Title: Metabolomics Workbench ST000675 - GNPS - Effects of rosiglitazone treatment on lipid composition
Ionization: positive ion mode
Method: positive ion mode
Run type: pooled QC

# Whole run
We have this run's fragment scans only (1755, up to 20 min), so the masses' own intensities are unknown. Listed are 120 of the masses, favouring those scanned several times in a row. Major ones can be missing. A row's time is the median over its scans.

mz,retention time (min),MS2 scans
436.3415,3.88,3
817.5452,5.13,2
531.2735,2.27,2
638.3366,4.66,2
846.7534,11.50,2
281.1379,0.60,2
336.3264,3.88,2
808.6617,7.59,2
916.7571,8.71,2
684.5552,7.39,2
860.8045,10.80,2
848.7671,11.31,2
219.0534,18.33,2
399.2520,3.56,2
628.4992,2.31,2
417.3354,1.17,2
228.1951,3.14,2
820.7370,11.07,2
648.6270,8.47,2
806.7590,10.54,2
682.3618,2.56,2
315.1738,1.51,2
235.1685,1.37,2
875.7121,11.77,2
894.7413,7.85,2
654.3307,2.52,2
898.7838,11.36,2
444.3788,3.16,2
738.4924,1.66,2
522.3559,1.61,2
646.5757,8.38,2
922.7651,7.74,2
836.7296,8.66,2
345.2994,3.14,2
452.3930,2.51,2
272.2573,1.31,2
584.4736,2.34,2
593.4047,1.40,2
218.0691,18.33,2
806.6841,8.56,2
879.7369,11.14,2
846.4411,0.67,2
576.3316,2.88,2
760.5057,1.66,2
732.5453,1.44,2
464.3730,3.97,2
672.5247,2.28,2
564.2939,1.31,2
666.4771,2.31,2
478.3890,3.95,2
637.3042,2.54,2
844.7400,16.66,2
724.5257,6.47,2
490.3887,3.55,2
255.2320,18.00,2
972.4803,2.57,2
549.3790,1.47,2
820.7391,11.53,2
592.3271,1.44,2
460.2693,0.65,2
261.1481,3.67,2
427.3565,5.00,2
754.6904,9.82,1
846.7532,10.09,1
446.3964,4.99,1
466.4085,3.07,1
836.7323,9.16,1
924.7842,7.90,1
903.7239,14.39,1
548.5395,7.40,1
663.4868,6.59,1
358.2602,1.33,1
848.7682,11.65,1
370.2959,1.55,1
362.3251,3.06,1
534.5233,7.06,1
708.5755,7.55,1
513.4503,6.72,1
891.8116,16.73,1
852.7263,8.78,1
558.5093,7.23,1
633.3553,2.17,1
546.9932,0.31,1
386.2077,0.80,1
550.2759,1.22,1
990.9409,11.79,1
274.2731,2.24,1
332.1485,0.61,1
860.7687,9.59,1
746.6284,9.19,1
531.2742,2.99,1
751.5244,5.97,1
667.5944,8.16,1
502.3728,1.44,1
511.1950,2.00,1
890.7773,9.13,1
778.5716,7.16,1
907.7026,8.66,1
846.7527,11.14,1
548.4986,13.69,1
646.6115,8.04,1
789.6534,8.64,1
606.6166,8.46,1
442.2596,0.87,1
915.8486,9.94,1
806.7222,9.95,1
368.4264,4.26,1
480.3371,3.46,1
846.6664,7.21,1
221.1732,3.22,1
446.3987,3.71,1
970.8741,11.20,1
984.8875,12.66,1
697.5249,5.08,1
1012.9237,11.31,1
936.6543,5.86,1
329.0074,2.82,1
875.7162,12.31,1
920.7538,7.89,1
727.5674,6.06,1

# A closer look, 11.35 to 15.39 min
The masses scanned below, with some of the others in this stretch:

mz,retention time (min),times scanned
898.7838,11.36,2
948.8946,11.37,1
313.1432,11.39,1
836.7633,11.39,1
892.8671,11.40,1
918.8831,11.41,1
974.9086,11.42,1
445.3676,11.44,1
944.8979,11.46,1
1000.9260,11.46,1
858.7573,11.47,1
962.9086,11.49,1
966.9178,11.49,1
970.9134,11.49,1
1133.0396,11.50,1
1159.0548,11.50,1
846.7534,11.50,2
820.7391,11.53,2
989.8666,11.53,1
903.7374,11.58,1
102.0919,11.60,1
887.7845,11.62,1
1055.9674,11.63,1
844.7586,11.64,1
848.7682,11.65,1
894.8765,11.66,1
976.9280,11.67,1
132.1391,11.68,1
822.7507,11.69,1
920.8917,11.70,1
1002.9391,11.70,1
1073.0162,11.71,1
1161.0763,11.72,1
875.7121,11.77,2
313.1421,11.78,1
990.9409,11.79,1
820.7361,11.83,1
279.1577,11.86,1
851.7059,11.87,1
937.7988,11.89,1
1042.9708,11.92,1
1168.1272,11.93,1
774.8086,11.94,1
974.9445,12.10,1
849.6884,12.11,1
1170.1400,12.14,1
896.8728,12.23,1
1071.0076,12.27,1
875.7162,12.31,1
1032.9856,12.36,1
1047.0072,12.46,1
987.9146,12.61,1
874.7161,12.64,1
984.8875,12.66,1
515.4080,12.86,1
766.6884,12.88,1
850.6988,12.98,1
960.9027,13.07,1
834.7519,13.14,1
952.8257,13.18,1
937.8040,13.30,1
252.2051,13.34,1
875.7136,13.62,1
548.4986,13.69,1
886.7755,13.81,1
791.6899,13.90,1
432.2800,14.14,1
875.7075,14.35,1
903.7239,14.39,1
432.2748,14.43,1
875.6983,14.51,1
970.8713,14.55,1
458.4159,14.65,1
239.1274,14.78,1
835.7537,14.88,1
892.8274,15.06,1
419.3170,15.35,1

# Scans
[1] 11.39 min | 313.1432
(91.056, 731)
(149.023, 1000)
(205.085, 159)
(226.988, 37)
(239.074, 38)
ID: Likely Benzyl butyl phthalate, CCCCOC(=O)c1ccccc1C(=O)OCc1ccccc1 or a close isomer (C19H20O4, [M+H]+). Estimated probability 0.81. Likely class: Benzene and substituted derivatives.
Peaks:
205.085: C12H13O3+
149.023: C8H5O3+
Candidates for C19H20O4 [M+H]+, with the chance of each:
Benzyl butyl phthalate, CCCCOC(=O)c1ccccc1C(=O)OCc1ccccc1 45%
something else 55%

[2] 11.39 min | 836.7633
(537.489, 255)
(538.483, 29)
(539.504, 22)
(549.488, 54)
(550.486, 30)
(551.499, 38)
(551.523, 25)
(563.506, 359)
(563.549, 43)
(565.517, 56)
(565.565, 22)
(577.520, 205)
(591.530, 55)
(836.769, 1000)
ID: C52H102NO6+; most likely C52H98O6 as [M+NH4]+. No structure assigned. Estimated probability 0.97. Likely class: Glycerolipids.
Peaks:
836.769: C52H102NO6+ precursor
577.520: C37H69O4+
565.517: C36H69O4+
563.506: C36H67O4+
550.486: C34H64NO4+
549.488: C35H65O4+
539.504: C34H67O4+
538.483: C33H64NO4+
537.489: C34H65O4+

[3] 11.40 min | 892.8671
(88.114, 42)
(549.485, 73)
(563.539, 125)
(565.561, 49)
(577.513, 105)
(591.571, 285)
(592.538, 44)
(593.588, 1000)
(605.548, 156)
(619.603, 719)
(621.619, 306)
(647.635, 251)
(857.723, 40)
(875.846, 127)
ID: C57H110O5, [M+NH4]+: TG O-54:1 or an isomer (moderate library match). Belongs to ether triacylglycerol.
Peaks:
647.635: C43H83O3+
621.619: C41H81O3+
619.603: C41H79O3+
593.588: C39H77O3+
591.571: C39H75O3+
563.539: C37H71O3+

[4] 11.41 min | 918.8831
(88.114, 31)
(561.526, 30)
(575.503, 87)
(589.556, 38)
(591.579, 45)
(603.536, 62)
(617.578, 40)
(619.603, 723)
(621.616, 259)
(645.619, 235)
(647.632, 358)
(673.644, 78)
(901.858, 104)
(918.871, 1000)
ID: Best ion formula, uncertain: C59H116NO5+.
Peaks:
901.858: C59H113O5+
647.632: C43H83O3+
645.619: C43H81O3+
621.616: C41H81O3+
619.603: C41H79O3+
589.556: C39H73O3+
561.526: C37H69O3+

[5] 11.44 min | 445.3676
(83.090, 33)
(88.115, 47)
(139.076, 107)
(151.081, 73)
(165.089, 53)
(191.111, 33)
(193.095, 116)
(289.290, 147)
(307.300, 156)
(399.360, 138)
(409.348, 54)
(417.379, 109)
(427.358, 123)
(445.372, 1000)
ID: The ion is C29H49O3+.

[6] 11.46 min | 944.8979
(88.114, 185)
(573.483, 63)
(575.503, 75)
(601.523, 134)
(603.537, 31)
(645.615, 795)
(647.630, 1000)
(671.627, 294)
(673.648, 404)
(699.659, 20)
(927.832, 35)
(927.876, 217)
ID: Best ion formula, uncertain: C61H118NO5+. This scan alone may not settle the call.

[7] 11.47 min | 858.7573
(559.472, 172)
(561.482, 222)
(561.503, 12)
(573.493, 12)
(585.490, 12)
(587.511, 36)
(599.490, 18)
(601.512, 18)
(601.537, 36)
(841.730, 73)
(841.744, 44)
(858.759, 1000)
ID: The ion is C54H100NO6+.

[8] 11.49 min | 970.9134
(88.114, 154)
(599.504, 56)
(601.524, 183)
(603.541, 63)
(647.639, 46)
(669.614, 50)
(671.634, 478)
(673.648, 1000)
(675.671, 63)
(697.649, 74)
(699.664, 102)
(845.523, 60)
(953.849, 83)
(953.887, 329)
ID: Best ion formula, uncertain: C63H120NO5+.
Peaks:
953.887: C63H117O5+
699.664: C47H87O3+
697.649: C47H85O3+
673.648: C45H85O3+
671.634: C45H83O3+
647.639: C43H83O3+
601.524: C39H69O4+

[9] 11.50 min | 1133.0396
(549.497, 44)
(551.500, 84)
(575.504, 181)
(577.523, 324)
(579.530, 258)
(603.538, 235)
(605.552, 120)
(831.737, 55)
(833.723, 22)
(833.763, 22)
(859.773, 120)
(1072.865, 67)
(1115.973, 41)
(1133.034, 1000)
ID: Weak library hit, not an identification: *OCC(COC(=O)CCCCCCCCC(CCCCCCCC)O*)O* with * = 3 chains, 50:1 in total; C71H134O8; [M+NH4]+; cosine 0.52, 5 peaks.

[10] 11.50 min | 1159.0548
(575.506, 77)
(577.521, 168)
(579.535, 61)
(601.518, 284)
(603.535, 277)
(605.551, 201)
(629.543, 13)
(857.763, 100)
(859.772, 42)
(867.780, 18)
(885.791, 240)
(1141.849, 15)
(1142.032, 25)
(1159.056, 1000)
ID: The ion is C73H140NO8+.

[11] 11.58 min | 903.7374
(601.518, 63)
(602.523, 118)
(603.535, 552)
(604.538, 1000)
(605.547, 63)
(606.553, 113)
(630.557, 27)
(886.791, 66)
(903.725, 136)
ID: Best ion formula, uncertain: C57H100NaO6+.
Peaks:
605.547: C37H74NaO4+

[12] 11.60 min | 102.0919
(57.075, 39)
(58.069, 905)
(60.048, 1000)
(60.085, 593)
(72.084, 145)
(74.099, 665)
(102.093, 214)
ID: Best ion formula, uncertain: C5H12NO+.

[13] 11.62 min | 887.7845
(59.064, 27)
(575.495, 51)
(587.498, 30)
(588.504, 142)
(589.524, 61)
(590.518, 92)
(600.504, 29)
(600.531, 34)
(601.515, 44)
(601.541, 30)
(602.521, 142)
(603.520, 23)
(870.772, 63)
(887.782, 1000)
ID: Best ion formula, uncertain: C56H104NO6+. What was isolated is the M+1 isotope of that ion.

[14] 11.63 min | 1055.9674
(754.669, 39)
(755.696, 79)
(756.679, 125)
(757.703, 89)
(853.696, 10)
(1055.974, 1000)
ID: Best ion formula, uncertain: C68H128NO6+. What was isolated is the M+1 isotope of that ion.

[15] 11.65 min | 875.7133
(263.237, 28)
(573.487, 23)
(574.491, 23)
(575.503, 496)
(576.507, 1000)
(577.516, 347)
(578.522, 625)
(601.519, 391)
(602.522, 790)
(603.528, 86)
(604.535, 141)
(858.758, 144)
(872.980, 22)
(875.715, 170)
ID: Best ion formula, uncertain: C55H96NaO6+.
Peaks:
875.715: C55H96NaO6+ precursor
577.516: C35H70NaO4+

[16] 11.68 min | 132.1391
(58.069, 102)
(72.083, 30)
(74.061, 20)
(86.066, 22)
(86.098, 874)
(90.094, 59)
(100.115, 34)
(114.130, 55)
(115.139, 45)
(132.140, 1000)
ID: Best ion formula, uncertain: C7H18NO+. This spectrum alone may not be enough to confirm it.

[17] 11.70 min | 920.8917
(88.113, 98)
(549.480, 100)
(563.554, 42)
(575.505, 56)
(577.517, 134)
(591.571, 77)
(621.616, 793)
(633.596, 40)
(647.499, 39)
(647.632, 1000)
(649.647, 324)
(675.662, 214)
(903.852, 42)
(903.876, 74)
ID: Best ion formula, uncertain: C59H118NO5+.
Peaks:
903.876: C59H115O5+
649.647: C43H85O3+
647.632: C43H83O3+
621.616: C41H81O3+
591.571: C39H75O3+

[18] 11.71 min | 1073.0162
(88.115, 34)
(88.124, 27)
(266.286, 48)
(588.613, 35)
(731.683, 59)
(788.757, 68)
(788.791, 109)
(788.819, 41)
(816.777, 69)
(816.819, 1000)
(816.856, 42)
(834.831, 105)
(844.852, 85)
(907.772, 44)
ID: Best ion formula, uncertain: C69H134NO6+. Estimated probability 0.56.
Peaks:
844.852: C56H110NO3+
834.831: C54H108NO4+
816.856: C55H110NO2+
816.819: C54H106NO3+
788.819: C53H106NO2+
788.791: C52H102NO3+
266.286: C18H36N+

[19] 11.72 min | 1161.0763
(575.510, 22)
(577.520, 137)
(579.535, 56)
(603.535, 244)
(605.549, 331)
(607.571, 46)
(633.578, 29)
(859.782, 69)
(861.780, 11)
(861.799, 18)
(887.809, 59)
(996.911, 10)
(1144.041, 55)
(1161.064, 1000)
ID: Best ion formula, uncertain: C73H142NO8+.

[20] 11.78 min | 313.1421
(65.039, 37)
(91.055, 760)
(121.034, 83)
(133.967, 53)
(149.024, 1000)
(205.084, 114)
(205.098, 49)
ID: [M+H]+ of C19H20O4: Benzyl butyl phthalate, CCCCOC(=O)c1ccccc1C(=O)OCc1ccccc1, or an isomer much like it. Estimated probability 0.96. Likely class: Benzene and substituted derivatives.
Peaks:
149.024: C8H5O3+
91.055: C7H7+
Candidates for C19H20O4 [M+H]+, with the chance of each:
Benzyl butyl phthalate, CCCCOC(=O)c1ccccc1C(=O)OCc1ccccc1 42%
something else 58%

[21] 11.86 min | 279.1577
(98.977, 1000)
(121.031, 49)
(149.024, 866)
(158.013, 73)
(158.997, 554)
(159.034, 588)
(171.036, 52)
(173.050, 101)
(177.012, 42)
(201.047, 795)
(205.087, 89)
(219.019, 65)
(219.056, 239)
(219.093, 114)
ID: Reads as calcium adduct ion (CaC10H27N2O4+). Estimated probability 0.73.

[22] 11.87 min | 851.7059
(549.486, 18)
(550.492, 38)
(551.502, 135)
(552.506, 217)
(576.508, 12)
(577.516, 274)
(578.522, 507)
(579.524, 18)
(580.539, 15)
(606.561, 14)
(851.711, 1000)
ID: Best ion formula, uncertain: C53H96NaO6+. This ion alone may not settle the call.

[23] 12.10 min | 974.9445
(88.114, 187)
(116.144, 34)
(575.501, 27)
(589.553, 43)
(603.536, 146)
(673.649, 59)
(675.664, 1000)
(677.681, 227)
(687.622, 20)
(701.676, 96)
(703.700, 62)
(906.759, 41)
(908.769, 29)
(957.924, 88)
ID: Best ion formula, uncertain: C63H124NO5+.
Peaks:
957.924: C63H121O5+
703.700: C47H91O3+
677.681: C45H89O3+
675.664: C45H87O3+
673.649: C45H85O3+
589.553: C39H73O3+

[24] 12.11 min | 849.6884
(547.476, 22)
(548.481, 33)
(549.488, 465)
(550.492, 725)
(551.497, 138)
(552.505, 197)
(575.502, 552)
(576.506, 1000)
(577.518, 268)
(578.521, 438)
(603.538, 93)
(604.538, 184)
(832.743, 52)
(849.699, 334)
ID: Best ion formula, uncertain: C53H94NaO6+. This ion alone may not settle the call. Estimated probability 0.54.
Peaks:
849.699: C53H94NaO6+ precursor
603.538: C39H71O4+

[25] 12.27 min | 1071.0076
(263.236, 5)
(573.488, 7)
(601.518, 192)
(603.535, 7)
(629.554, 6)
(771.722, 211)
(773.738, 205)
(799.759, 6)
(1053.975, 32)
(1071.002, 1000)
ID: C69H132NO6+; most likely C69H128O6 as [M+NH4]+. No structure assigned. Estimated probability 0.90. Likely class: Glycerolipids.
Peaks:
1071.002: C69H132NO6+ precursor
1053.975: C69H129O6+
773.738: C51H97O4+
771.722: C51H95O4+
601.518: C39H69O4+

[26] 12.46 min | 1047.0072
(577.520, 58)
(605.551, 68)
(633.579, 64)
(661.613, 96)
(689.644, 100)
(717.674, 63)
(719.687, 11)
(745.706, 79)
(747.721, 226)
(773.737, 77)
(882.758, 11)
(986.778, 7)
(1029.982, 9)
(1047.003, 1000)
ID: Best ion formula, uncertain: C67H132NO6+.
Peaks:
1047.003: C67H132NO6+ precursor
773.737: C51H97O4+
747.721: C49H95O4+
745.706: C49H93O4+
717.674: C47H89O4+
689.644: C45H85O4+
661.613: C43H81O4+
605.551: C39H73O4+
577.520: C37H69O4+

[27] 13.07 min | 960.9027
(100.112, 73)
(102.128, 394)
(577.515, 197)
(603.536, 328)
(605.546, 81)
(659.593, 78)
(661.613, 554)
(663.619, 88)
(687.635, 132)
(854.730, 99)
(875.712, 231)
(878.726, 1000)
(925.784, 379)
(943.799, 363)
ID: By mass alone: 102.128 C6H16N+, 100.112 C6H14N+.

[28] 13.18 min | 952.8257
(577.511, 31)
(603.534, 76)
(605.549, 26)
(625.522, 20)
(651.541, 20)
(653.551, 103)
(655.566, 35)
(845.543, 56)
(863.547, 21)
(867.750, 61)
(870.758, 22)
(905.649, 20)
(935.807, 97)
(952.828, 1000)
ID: The ion is best explained as C61H110NO6+.
Peaks:
952.828: C61H110NO6+ precursor
935.807: C61H107O6+
870.758: C55H100NO6+
867.750: C56H99O6+
655.566: C43H75O4+
653.551: C43H73O4+
651.541: C39H73NO6+•
625.522: C41H69O4+
605.549: C39H73O4+
603.534: C39H71O4+
577.511: C36H67NO4+•

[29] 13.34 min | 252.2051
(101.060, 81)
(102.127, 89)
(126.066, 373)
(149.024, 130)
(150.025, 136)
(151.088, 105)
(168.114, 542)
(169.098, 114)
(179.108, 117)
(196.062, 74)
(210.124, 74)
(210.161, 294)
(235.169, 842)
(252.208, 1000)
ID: By mass alone: 102.127 C6H16N+. Ranked ion formulas (unconfirmed): C14H26N3O+, score 0.09.

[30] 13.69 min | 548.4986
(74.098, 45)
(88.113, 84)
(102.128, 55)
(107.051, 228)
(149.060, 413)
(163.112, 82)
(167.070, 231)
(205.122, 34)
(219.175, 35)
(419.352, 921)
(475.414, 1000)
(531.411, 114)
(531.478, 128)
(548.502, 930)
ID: Likely Irganox 1076, CCCCCCCCCCCCCCCCCCOC(=O)CCc1cc(C(C)(C)C)c(O)c(C(C)(C)C)c1 or a close isomer (C35H62O3, [M+NH4]+). Estimated probability 0.85.
Peaks:
548.502: C35H66NO3+ precursor
531.478: C35H63O3+
475.414: C31H55O3+
419.352: C27H47O3+
167.070: C9H11O3+
163.112: C11H15O+
149.060: C9H9O2+
Candidates for C35H62O3 [M+NH4]+, with the chance of each:
Irganox 1076, CCCCCCCCCCCCCCCCCCOC(=O)CCc1cc(C(C)(C)C)c(O)c(C(C)(C)C)c1 38%
octadecyl 3-(2,3-ditert-butyl-4-hydroxyphenyl)propanoate, CCCCCCCCCCCCCCCCCCOC(=O)CCc1ccc(O)c(C(C)(C)C)c1C(C)(C)C 3%
something else 59%

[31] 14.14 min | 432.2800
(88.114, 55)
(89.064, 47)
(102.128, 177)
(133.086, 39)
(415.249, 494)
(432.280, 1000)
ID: Best ion formula, uncertain: C18H42NO10+. This spectrum alone may not be enough to confirm it.

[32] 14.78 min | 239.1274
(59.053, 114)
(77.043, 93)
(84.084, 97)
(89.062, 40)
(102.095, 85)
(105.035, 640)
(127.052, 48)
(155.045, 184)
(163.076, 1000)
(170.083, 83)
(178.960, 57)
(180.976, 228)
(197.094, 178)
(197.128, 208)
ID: Best ion formula, uncertain: C13H19O4+. This spectrum alone may not be enough to confirm it.

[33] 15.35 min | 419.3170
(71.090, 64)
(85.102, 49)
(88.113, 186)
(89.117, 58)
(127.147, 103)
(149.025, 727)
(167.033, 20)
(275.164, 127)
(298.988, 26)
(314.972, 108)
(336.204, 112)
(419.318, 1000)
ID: Best ion formula, uncertain: C26H43O4+. This spectrum alone may not be enough to confirm it. Estimated probability 0.60.
Peaks:
419.318: C26H43O4+ precursor
275.164: C17H23O3+
149.025: C8H5O3+
85.102: C6H13+
Candidates for C26H42O4 [M+H]+, with the chance of each:
Diisononyl phthalate, CC(C)CCCCCCOC(=O)c1ccccc1C(=O)OCCCCCCC(C)C 16%
Maxacalcitol, C=C1C(=CC=C2CCCC3(C)C2CCC3C(C)OCCC(C)(C)O)CC(O)CC1O 12%
Bis(3,5,5-trimethylhexyl) phthalate, CC(CCOC(=O)c1ccccc1C(=O)OCCC(C)CC(C)(C)C)CC(C)(C)C 5%
Dinonyl phthalate, CCCCCCCCCOC(=O)c1ccccc1C(=O)OCCCCCCCCC 4%
something else 63%

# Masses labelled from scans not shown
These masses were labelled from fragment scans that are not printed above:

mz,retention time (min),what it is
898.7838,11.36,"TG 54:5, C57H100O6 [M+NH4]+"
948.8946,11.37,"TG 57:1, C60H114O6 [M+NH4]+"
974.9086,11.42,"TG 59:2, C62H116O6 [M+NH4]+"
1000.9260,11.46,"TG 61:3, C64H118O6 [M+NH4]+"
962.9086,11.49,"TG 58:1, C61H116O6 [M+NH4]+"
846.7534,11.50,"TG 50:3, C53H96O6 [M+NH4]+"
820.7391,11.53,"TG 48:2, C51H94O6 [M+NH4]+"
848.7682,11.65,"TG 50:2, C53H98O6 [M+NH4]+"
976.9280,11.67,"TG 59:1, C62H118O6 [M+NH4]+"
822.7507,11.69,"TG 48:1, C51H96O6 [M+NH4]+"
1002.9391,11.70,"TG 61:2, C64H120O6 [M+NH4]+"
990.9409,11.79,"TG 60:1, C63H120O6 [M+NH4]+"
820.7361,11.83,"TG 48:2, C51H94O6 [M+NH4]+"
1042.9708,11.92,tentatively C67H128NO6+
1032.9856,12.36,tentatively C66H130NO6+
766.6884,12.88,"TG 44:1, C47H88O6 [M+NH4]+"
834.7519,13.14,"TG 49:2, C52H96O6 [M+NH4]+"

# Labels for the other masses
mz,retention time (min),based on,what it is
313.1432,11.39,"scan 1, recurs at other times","likely Benzyl butyl phthalate or an isomer, C19H20O4 [M+H]+, usually a lab contaminant (perhaps background, or a peak's tail)"
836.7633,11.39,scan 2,probably C52H98O6 [M+NH4]+
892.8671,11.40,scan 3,"tentatively TG O-54:1 or an isomer, C57H110O5 [M+NH4]+"
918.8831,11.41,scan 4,tentatively C59H116NO5+
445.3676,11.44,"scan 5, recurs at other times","probably C29H49O3+ (perhaps background, or a peak's tail)"
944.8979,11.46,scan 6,tentatively C61H118NO5+
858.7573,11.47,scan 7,probably C54H100NO6+
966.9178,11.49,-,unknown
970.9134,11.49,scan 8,tentatively C63H120NO5+
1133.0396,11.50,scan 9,unknown
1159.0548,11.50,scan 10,probably C73H140NO8+
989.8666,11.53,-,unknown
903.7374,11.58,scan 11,tentatively C57H100NaO6+
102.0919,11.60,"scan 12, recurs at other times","tentatively C5H12NO+ (perhaps background, or a peak's tail)"
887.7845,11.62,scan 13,perhaps an isotope peak of C56H104NO6+
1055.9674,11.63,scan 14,perhaps an isotope peak of C68H128NO6+
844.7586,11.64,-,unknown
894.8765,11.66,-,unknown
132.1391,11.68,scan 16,tentatively C7H18NO+
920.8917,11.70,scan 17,tentatively C59H118NO5+
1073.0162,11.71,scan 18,tentatively C69H134NO6+
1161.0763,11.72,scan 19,tentatively C73H142NO8+
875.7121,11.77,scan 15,tentatively C55H96NaO6+
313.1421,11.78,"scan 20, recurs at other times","Benzyl butyl phthalate or an isomer, C19H20O4 [M+H]+, usually a lab contaminant (perhaps background, or a peak's tail)"
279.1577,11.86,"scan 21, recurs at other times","probably a calcium adduct ion (perhaps background, or a peak's tail)"
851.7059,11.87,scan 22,tentatively C53H96NaO6+
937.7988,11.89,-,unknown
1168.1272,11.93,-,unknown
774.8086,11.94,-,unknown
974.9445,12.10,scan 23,tentatively C63H124NO5+
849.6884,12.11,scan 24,tentatively C53H94NaO6+
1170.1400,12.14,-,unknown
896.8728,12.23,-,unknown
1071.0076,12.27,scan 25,probably C69H128O6 [M+NH4]+
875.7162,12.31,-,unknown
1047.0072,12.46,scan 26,tentatively C67H132NO6+
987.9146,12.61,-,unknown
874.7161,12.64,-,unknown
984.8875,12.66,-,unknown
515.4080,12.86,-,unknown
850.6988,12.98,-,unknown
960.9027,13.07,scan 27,unknown
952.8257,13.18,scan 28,C61H110NO6+
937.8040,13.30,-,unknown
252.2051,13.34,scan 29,unknown
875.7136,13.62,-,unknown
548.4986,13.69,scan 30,"likely Irganox 1076 or an isomer, C35H62O3 [M+NH4]+, usually a lab contaminant"
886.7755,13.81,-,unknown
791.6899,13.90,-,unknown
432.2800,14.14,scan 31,tentatively C18H42NO10+
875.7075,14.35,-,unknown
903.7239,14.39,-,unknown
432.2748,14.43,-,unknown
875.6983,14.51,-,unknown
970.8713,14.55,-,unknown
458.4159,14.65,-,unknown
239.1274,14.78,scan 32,tentatively C13H19O4+
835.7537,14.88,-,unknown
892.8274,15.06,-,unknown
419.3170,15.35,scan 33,tentatively C26H43O4+